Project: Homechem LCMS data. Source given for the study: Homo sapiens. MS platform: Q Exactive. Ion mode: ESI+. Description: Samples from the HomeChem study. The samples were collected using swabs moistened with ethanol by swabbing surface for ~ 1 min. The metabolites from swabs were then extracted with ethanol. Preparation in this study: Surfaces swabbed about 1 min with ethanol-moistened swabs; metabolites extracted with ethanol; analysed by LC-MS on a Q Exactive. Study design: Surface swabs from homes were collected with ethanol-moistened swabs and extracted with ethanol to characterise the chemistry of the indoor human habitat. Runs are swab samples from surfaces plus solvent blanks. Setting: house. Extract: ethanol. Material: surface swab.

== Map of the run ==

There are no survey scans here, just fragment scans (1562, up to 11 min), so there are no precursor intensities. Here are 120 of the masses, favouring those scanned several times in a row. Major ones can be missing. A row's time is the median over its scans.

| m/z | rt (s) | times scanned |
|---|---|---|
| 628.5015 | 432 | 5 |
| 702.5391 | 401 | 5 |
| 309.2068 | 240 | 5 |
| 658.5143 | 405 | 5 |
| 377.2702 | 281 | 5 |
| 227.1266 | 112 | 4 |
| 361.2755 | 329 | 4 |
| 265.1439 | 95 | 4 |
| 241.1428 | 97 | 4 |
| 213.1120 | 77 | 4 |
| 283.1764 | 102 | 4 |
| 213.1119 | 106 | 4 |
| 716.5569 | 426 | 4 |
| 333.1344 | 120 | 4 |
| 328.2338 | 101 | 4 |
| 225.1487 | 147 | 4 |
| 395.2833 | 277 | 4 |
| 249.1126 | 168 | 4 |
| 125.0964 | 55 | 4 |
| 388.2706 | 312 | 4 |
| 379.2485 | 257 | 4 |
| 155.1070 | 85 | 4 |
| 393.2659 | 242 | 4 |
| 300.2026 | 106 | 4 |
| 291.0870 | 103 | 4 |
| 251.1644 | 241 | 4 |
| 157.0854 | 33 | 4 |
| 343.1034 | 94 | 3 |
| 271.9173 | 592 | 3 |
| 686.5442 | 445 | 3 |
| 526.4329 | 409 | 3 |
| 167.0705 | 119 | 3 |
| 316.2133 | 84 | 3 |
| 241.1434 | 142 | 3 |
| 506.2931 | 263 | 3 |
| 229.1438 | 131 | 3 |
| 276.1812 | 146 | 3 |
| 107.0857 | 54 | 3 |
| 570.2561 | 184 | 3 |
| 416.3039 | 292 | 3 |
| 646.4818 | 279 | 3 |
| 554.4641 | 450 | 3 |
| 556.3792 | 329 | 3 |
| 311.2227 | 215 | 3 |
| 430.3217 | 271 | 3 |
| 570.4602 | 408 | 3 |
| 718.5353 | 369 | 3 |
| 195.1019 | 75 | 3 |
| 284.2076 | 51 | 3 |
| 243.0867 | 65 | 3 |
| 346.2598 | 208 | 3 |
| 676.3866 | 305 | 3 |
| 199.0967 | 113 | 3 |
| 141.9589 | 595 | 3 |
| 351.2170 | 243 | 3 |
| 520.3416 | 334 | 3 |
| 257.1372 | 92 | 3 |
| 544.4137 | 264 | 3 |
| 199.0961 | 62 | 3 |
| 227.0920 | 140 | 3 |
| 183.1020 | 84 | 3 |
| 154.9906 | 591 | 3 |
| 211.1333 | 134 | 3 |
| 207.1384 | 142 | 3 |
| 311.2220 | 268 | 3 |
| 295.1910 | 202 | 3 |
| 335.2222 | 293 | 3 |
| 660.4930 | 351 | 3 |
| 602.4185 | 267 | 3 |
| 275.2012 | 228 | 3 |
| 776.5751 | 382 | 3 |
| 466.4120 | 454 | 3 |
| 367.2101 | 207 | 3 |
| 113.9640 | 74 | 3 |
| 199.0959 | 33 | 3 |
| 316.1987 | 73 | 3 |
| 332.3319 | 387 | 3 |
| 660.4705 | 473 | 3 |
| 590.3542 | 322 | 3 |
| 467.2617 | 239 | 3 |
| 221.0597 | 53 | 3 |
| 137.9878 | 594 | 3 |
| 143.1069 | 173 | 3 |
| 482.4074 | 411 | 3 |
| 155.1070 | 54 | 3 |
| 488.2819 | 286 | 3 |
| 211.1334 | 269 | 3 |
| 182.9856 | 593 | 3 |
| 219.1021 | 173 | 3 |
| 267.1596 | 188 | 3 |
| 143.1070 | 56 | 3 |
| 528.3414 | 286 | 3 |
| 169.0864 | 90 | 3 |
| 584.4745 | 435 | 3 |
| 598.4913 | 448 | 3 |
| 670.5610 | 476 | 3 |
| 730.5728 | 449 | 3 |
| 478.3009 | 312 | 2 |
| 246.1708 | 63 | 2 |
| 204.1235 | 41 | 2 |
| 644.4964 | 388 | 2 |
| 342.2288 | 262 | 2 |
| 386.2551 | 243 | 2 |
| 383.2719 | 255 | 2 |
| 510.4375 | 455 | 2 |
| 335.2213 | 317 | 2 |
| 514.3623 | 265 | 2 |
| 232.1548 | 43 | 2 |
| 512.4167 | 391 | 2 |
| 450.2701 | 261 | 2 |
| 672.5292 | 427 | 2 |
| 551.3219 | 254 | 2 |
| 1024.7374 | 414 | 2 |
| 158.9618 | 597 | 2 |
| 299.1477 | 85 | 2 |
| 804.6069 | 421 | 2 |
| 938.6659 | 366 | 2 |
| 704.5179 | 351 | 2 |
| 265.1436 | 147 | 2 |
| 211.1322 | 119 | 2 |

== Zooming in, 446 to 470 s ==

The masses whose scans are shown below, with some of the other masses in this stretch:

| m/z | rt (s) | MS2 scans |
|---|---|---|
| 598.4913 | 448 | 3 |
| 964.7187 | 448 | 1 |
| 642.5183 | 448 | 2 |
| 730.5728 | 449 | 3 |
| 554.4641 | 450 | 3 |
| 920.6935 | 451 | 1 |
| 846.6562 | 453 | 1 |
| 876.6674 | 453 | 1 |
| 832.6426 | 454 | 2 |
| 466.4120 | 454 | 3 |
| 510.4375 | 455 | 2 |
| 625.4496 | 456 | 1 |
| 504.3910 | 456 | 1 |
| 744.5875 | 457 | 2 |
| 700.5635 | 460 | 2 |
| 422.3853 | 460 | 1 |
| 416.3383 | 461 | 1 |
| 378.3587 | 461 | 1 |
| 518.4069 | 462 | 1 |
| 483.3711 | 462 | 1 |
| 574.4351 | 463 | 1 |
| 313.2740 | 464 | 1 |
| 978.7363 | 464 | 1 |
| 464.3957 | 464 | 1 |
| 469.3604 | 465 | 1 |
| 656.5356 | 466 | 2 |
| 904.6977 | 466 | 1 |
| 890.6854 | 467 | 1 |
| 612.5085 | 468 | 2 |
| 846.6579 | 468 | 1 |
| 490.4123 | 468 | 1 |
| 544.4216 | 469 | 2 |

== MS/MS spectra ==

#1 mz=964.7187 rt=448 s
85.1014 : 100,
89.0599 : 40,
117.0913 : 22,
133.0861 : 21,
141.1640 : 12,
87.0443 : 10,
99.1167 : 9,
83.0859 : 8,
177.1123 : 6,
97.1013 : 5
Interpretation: Ion C48H102NO17+, likely [M+NH4]+ of C48H98O17; structure open. Estimated probability 0.80. Likely class: Organooxygen compounds.
Candidates for C48H98O17 [M+NH4]+, with the chance of each:
  19% CCCCCCCCCCOCC(C)OCC(C)OCC(C)OCC(C)OCC(C)OCC(C)OCCOCCOCCOCCOCCOCCOCCOCCOCCOCCO (in silico)
  81% not listed
Fragment ions:
  83.0859: C6H11+
  85.1014: C6H13+
  87.0443: C4H7O2+
  89.0599: C4H9O2+
  97.1013: C7H13+
  99.1167: C7H15+
  117.0913: C6H13O2+
  133.0861: C6H13O3+
  141.1640: C10H21+
  177.1123: C8H17O4+

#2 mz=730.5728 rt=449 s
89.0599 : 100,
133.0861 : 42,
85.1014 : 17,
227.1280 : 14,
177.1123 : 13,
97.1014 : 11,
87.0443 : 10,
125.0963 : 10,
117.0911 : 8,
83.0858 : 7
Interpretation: Tentatively CCCCCCCCCCCCCCCOCCOCCOCCOCCOCCOCCOCCOCCOCCOCCOCCO or a related isomer (C37H76O12, [M+NH4]+). Estimated probability 0.52.
Candidates for C37H76O12 [M+NH4]+, with the chance of each:
  41% CCCCCCCCCCCCCCCOCCOCCOCCOCCOCCOCCOCCOCCOCCOCCOCCO
  59% not listed
Fragment ions:
  83.0858: C6H11+
  85.1014: C6H13+
  87.0443: C4H7O2+
  89.0599: C4H9O2+
  97.1014: C7H13+
  117.0911: C6H13O2+
  125.0963: C8H13O+
  133.0861: C6H13O3+
  177.1123: C8H17O4+
  227.1280: C12H19O4+

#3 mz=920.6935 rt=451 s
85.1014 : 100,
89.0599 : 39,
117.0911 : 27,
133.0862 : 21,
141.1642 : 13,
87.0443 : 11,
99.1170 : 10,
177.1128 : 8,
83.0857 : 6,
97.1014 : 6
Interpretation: Tentative composition C46H98NO16+. Estimated probability 0.57.
Candidates for C46H94O16 [M+NH4]+, with the chance of each:
  16% CCCCCCCCCCOCC(C)OCC(C)OCC(C)OCC(C)OCC(C)OCC(C)OCCOCCOCCOCCOCCOCCOCCOCCOCCO (in silico)
  84% not listed
Fragment ions:
  83.0857: C6H11+
  85.1014: C6H13+
  87.0443: C4H7O2+
  89.0599: C4H9O2+
  97.1014: C7H13+
  99.1170: C7H15+
  117.0911: C6H13O2+
  133.0862: C6H13O3+
  141.1642: C10H21+
  177.1128: C8H17O4+

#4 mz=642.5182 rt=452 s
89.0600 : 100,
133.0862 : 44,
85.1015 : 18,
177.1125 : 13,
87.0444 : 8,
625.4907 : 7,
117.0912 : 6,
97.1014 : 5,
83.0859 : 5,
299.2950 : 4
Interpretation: Tentatively CCCCCCCCCCCCCCCOCCOCCOCCOCCOCCOCCOCCOCCOCCO or a related isomer (C33H68O10, [M+NH4]+). Estimated probability 0.52. Likely class: Organooxygen compounds.
Fragment ions:
  83.0859: C6H11+
  85.1015: C6H13+
  87.0444: C4H7O2+
  89.0600: C4H9O2+
  97.1014: C7H13+
  117.0912: C6H13O2+
  133.0862: C6H13O3+
  177.1125: C8H17O4+
  625.4907: C33H69O10+

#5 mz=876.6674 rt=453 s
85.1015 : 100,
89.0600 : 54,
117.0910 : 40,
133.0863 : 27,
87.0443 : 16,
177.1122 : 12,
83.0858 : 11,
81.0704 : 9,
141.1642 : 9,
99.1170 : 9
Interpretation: Ion C44H94NO15+, likely [M+NH4]+ of C44H90O15; structure open. Estimated probability 0.73.
Candidates for C44H90O15 [M+NH4]+, with the chance of each:
  19% CCCCCCCCCCOCC(C)OCC(C)OCC(C)OCC(C)OCC(C)OCC(C)OCCOCCOCCOCCOCCOCCOCCOCCO (in silico)
  81% not listed
Fragment ions:
  81.0704: C6H9+
  83.0858: C6H11+
  85.1015: C6H13+
  87.0443: C4H7O2+
  89.0600: C4H9O2+
  99.1170: C7H15+
  117.0910: C6H13O2+
  133.0863: C6H13O3+
  141.1642: C10H21+
  177.1122: C8H17O4+

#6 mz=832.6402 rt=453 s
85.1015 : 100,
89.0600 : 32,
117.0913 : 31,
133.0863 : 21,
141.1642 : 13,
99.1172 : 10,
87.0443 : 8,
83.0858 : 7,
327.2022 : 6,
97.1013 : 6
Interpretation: Ion C42H90NO14+, likely [M+NH4]+ of C42H86O14; structure open. This scan alone may not settle the call. Estimated probability 0.72.
Fragment ions:
  83.0858: C6H11+
  85.1015: C6H13+
  87.0443: C4H7O2+
  89.0600: C4H9O2+
  97.1013: C7H13+
  99.1172: C7H15+
  117.0913: C6H13O2+
  133.0863: C6H13O3+
  141.1642: C10H21+
  327.2022: C14H31O8+

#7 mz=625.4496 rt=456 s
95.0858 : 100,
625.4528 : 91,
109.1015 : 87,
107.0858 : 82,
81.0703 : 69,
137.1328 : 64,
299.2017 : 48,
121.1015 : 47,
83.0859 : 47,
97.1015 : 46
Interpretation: Candidate ion formulas, none certain: C39H61O6+, score 0.51. Top candidate: [M+H]+ of C39H60O6. Under C39H61O6+: fragment formulas: 299.2017 C20H27O2+, 137.1328 C10H17+, 121.1015 C9H13+, 109.1015 C8H13+, 107.0858 C8H11+, 97.1015 C7H13+, 95.0858 C7H11+, 83.0859 C6H11+, 81.0703 C6H9+.

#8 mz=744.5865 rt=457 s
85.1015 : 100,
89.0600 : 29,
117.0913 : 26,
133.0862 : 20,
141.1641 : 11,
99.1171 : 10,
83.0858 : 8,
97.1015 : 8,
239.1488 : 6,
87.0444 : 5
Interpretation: Tentative composition C38H82NO12+. Estimated probability 0.59.
Candidates for C38H78O12 [M+NH4]+, with the chance of each:
  18% CCCCCCCCCCOCC(C)OCC(C)OCC(C)OCC(C)OCC(C)OCC(C)OCCOCCOCCOCCOCCO (in silico)
  82% not listed
Fragment ions:
  83.0858: C6H11+
  85.1015: C6H13+
  87.0444: C4H7O2+
  89.0600: C4H9O2+
  97.1015: C7H13+
  99.1171: C7H15+
  117.0913: C6H13O2+
  133.0862: C6H13O3+
  141.1641: C10H21+
  239.1488: C10H23O6+

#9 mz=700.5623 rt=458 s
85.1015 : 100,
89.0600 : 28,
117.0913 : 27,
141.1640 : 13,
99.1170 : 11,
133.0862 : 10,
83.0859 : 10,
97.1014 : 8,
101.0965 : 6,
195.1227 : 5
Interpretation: Ion C36H78NO11+, likely [M+NH4]+ of C36H74O11; structure open. Estimated probability 0.73.
Candidates for C36H74O11 [M+NH4]+, with the chance of each:
  19% CCCCCCCCCCOCC(C)OCC(C)OCC(C)OCC(C)OCC(C)OCC(C)OCCOCCOCCOCCO (in silico)
  81% not listed
Fragment ions:
  83.0859: C6H11+
  85.1015: C6H13+
  89.0600: C4H9O2+
  97.1014: C7H13+
  99.1170: C7H15+
  101.0965: C6H13O+
  117.0913: C6H13O2+
  133.0862: C6H13O3+
  141.1640: C10H21+
  195.1227: C8H19O5+

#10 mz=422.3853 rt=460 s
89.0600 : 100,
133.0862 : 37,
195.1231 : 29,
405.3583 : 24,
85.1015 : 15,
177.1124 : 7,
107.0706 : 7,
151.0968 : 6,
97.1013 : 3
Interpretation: Tentatively 2-[2-[2-(2-pentadecoxyethoxy)ethoxy]ethoxy]ethanol, CCCCCCCCCCCCCCCOCCOCCOCCOCCO or a related isomer (C23H48O5, [M+NH4]+). Estimated probability 0.52. Likely class: Organooxygen compounds.
Fragment ions:
  85.1015: C6H13+
  107.0706: C4H11O3+
  151.0968: C6H15O4+
  195.1231: C8H19O5+
  405.3583: C23H49O5+

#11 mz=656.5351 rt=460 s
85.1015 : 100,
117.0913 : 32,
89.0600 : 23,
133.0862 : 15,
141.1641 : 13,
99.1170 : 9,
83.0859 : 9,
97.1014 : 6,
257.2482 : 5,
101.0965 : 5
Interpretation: Ion C34H74NO10+, likely [M+NH4]+ of C34H70O10; structure open. Estimated probability 0.90. Likely class: Organooxygen compounds.
Candidates for C34H70O10 [M+NH4]+, with the chance of each:
  21% CCCCCCCCCCOCC(C)OCC(C)OCC(C)OCC(C)OCC(C)OCC(C)OCCOCCOCCO (in silico)
  79% not listed
Fragment ions:
  83.0859: C6H11+
  85.1015: C6H13+
  97.1014: C7H13+
  99.1170: C7H15+
  101.0965: C6H13O+
  117.0913: C6H13O2+
  141.1641: C10H21+
  257.2482: C16H33O2+

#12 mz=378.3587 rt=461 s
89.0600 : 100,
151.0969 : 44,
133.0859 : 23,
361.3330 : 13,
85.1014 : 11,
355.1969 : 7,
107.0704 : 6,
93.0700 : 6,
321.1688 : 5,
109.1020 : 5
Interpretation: Tentatively 2-[2-(2-pentadecoxyethoxy)ethoxy]ethanol, CCCCCCCCCCCCCCCOCCOCCOCCO or a related isomer (C21H44O4, [M+NH4]+). Estimated probability 0.66. Likely class: Organooxygen compounds.
Fragment ions:
  85.1014: C6H13+
  93.0700: C7H9+
  107.0704: C4H11O3+
  109.1020: C8H13+
  151.0969: C6H15O4+
  361.3330: C21H45O4+

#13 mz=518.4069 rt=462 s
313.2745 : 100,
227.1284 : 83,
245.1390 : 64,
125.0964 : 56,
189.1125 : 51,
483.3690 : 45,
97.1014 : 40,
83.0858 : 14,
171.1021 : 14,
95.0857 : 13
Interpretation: Tentative composition C28H56NO7+.
Fragment ions:
  83.0858: C6H11+
  95.0857: C7H11+
  97.1014: C7H13+
  125.0964: C8H13O+
  171.1021: C9H15O3+
  189.1125: C9H17O4+
  227.1284: C12H19O4+
  245.1390: C12H21O5+
  313.2745: C19H37O3+
  483.3690: C28H51O6+

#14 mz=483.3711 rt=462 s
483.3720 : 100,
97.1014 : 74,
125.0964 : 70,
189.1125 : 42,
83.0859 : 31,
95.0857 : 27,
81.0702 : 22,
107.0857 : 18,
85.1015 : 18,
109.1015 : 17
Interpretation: Fragments with one fitting formula: 125.0964 C8H13O+, 109.1015 C8H13+, 107.0857 C8H11+, 97.1014 C7H13+, 95.0857 C7H11+, 85.1015 C6H13+, 83.0859 C6H11+, 81.0702 C6H9+.

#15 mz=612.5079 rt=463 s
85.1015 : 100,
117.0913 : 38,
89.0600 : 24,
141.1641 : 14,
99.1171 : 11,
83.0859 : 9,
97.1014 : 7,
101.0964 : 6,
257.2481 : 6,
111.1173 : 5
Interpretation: Ion C32H70NO9+, likely [M+NH4]+ of C32H66O9; structure open. Estimated probability 0.89.
Candidates for C32H66O9 [M+NH4]+, with the chance of each:
  20% CCCCCCCCCCOCC(C)OCC(C)OCC(C)OCC(C)OCC(C)OCC(C)OCCOCCO (in silico)
  80% not listed
Fragment ions:
  83.0859: C6H11+
  85.1015: C6H13+
  97.1014: C7H13+
  99.1171: C7H15+
  101.0964: C6H13O+
  111.1173: C8H15+
  117.0913: C6H13O2+
  141.1641: C10H21+
  257.2481: C16H33O2+

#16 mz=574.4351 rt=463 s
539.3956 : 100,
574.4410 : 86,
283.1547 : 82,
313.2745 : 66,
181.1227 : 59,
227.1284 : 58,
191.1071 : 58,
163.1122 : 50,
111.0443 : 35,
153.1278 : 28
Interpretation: Fragments with one fitting formula: 163.1122 C11H15O+, 153.1278 C10H17O+, 111.0443 C6H7O2+.

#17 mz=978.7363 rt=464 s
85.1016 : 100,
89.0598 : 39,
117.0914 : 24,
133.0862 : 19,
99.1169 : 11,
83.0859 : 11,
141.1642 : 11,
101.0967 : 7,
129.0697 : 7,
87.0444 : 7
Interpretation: Fragments with one fitting formula: 141.1642 C10H21+, 133.0862 C6H13O3+, 129.0697 C10H9+, 117.0914 C6H13O2+, 101.0967 C6H13O+, 99.1169 C7H15+, 89.0598 C4H9O2+, 87.0444 C4H7O2+, 85.1016 C6H13+, 83.0859 C6H11+.

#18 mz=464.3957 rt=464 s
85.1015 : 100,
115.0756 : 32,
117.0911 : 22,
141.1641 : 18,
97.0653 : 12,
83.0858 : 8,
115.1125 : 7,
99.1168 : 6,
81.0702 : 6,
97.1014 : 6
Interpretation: Tentative composition C25H54NO6+. This scan alone may not settle the call. Estimated probability 0.73.
Fragment ions:
  81.0702: C6H9+
  83.0858: C6H11+
  85.1015: C6H13+
  97.0653: C6H9O+
  97.1014: C7H13+
  99.1168: C7H15+
  115.0756: C6H11O2+
  115.1125: C7H15O+
  117.0911: C6H13O2+
  141.1641: C10H21+

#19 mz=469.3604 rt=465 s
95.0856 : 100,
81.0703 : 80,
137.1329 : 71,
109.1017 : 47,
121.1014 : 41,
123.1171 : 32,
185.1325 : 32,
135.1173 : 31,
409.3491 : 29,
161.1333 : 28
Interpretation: Fragments with one fitting formula: 161.1333 C12H17+, 137.1329 C10H17+, 135.1173 C10H15+, 123.1171 C9H15+, 121.1014 C9H13+, 109.1017 C8H13+, 95.0856 C7H11+, 81.0703 C6H9+.

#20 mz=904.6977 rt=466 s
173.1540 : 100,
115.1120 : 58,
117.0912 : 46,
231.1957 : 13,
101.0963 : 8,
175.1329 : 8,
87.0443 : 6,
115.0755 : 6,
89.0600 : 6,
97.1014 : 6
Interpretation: Tentative composition C46H98NO15+. Estimated probability 0.66. Likely class: Organooxygen compounds.
Candidates for C46H94O15 [M+NH4]+, with the chance of each:
  43% CCCCOCC(C)OCC(C)OCC(C)OCC(C)OCC(C)OCC(C)OCC(C)OCC(C)OCC(C)OCC(C)OCC(C)OCC(C)OCC(C)OCC(C)O
  9% CCCCOC(C)COC(C)COC(C)COC(C)COC(C)COC(C)COC(C)COC(C)COC(C)COC(C)COC(C)COC(C)COC(C)COC(C)CO
  48% not listed
Fragment ions:
  87.0443: C4H7O2+
  89.0600: C4H9O2+
  97.1014: C7H13+
  101.0963: C6H13O+
  115.0755: C6H11O2+
  115.1120: C7H15O+
  117.0912: C6H13O2+
  173.1540: C10H21O2+
  175.1329: C9H19O3+
  231.1957: C13H27O3+

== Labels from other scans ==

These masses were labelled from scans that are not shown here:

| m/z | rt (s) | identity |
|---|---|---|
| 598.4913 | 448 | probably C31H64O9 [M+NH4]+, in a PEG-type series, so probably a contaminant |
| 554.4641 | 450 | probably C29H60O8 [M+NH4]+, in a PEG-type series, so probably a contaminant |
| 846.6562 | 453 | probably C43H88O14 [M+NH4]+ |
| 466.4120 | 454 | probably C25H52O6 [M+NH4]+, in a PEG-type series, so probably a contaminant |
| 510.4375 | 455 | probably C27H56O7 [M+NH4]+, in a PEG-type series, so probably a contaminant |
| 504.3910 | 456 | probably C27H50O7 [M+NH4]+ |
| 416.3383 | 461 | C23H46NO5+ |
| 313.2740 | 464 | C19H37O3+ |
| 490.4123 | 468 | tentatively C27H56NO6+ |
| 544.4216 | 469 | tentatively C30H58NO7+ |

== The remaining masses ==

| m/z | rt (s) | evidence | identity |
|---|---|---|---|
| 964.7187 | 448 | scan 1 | probably C48H98O17 [M+NH4]+, in a PEG-type series, so probably a contaminant |
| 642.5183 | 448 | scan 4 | tentatively CCCCCCCCCCCCCCCOCCOCCOCCOCCOCCOCCOCCOCCOCCO or an isomer, C33H68O10 [M+NH4]+, usually a lab contaminant |
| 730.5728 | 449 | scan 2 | tentatively CCCCCCCCCCCCCCCOCCOCCOCCOCCOCCOCCOCCOCCOCCOCCOCCO or an isomer, C37H76O12 [M+NH4]+, usually a lab contaminant |
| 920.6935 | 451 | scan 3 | tentatively C46H98NO16+, in a PEG-type series, so probably a contaminant |
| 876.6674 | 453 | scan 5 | probably C44H90O15 [M+NH4]+, in a PEG-type series, so probably a contaminant |
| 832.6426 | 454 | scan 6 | probably C42H86O14 [M+NH4]+, in a PEG-type series, so probably a contaminant |
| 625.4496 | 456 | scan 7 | not assigned |
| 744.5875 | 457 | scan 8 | tentatively C38H82NO12+, in a PEG-type series, so probably a contaminant |
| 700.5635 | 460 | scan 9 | probably C36H74O11 [M+NH4]+, in a PEG-type series, so probably a contaminant |
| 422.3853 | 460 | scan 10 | tentatively 2-[2-[2-(2-pentadecoxyethoxy)ethoxy]ethoxy]ethanol or an isomer, C23H48O5 [M+NH4]+, usually a lab contaminant |
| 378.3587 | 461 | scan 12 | tentatively 2-[2-(2-pentadecoxyethoxy)ethoxy]ethanol or an isomer, C21H44O4 [M+NH4]+, usually a lab contaminant |
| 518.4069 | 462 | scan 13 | tentatively C28H56NO7+ |
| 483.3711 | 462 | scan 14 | not assigned |
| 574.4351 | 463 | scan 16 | not assigned |
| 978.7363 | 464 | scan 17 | not assigned |
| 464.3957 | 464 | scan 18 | tentatively C25H54NO6+ |
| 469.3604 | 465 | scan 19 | not assigned |
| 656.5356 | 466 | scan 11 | probably C34H70O10 [M+NH4]+, in a PEG-type series, so probably a contaminant |
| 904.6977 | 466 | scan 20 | tentatively C46H98NO15+ |
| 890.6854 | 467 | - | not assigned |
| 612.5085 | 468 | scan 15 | probably C32H66O9 [M+NH4]+, in a PEG-type series, so probably a contaminant |
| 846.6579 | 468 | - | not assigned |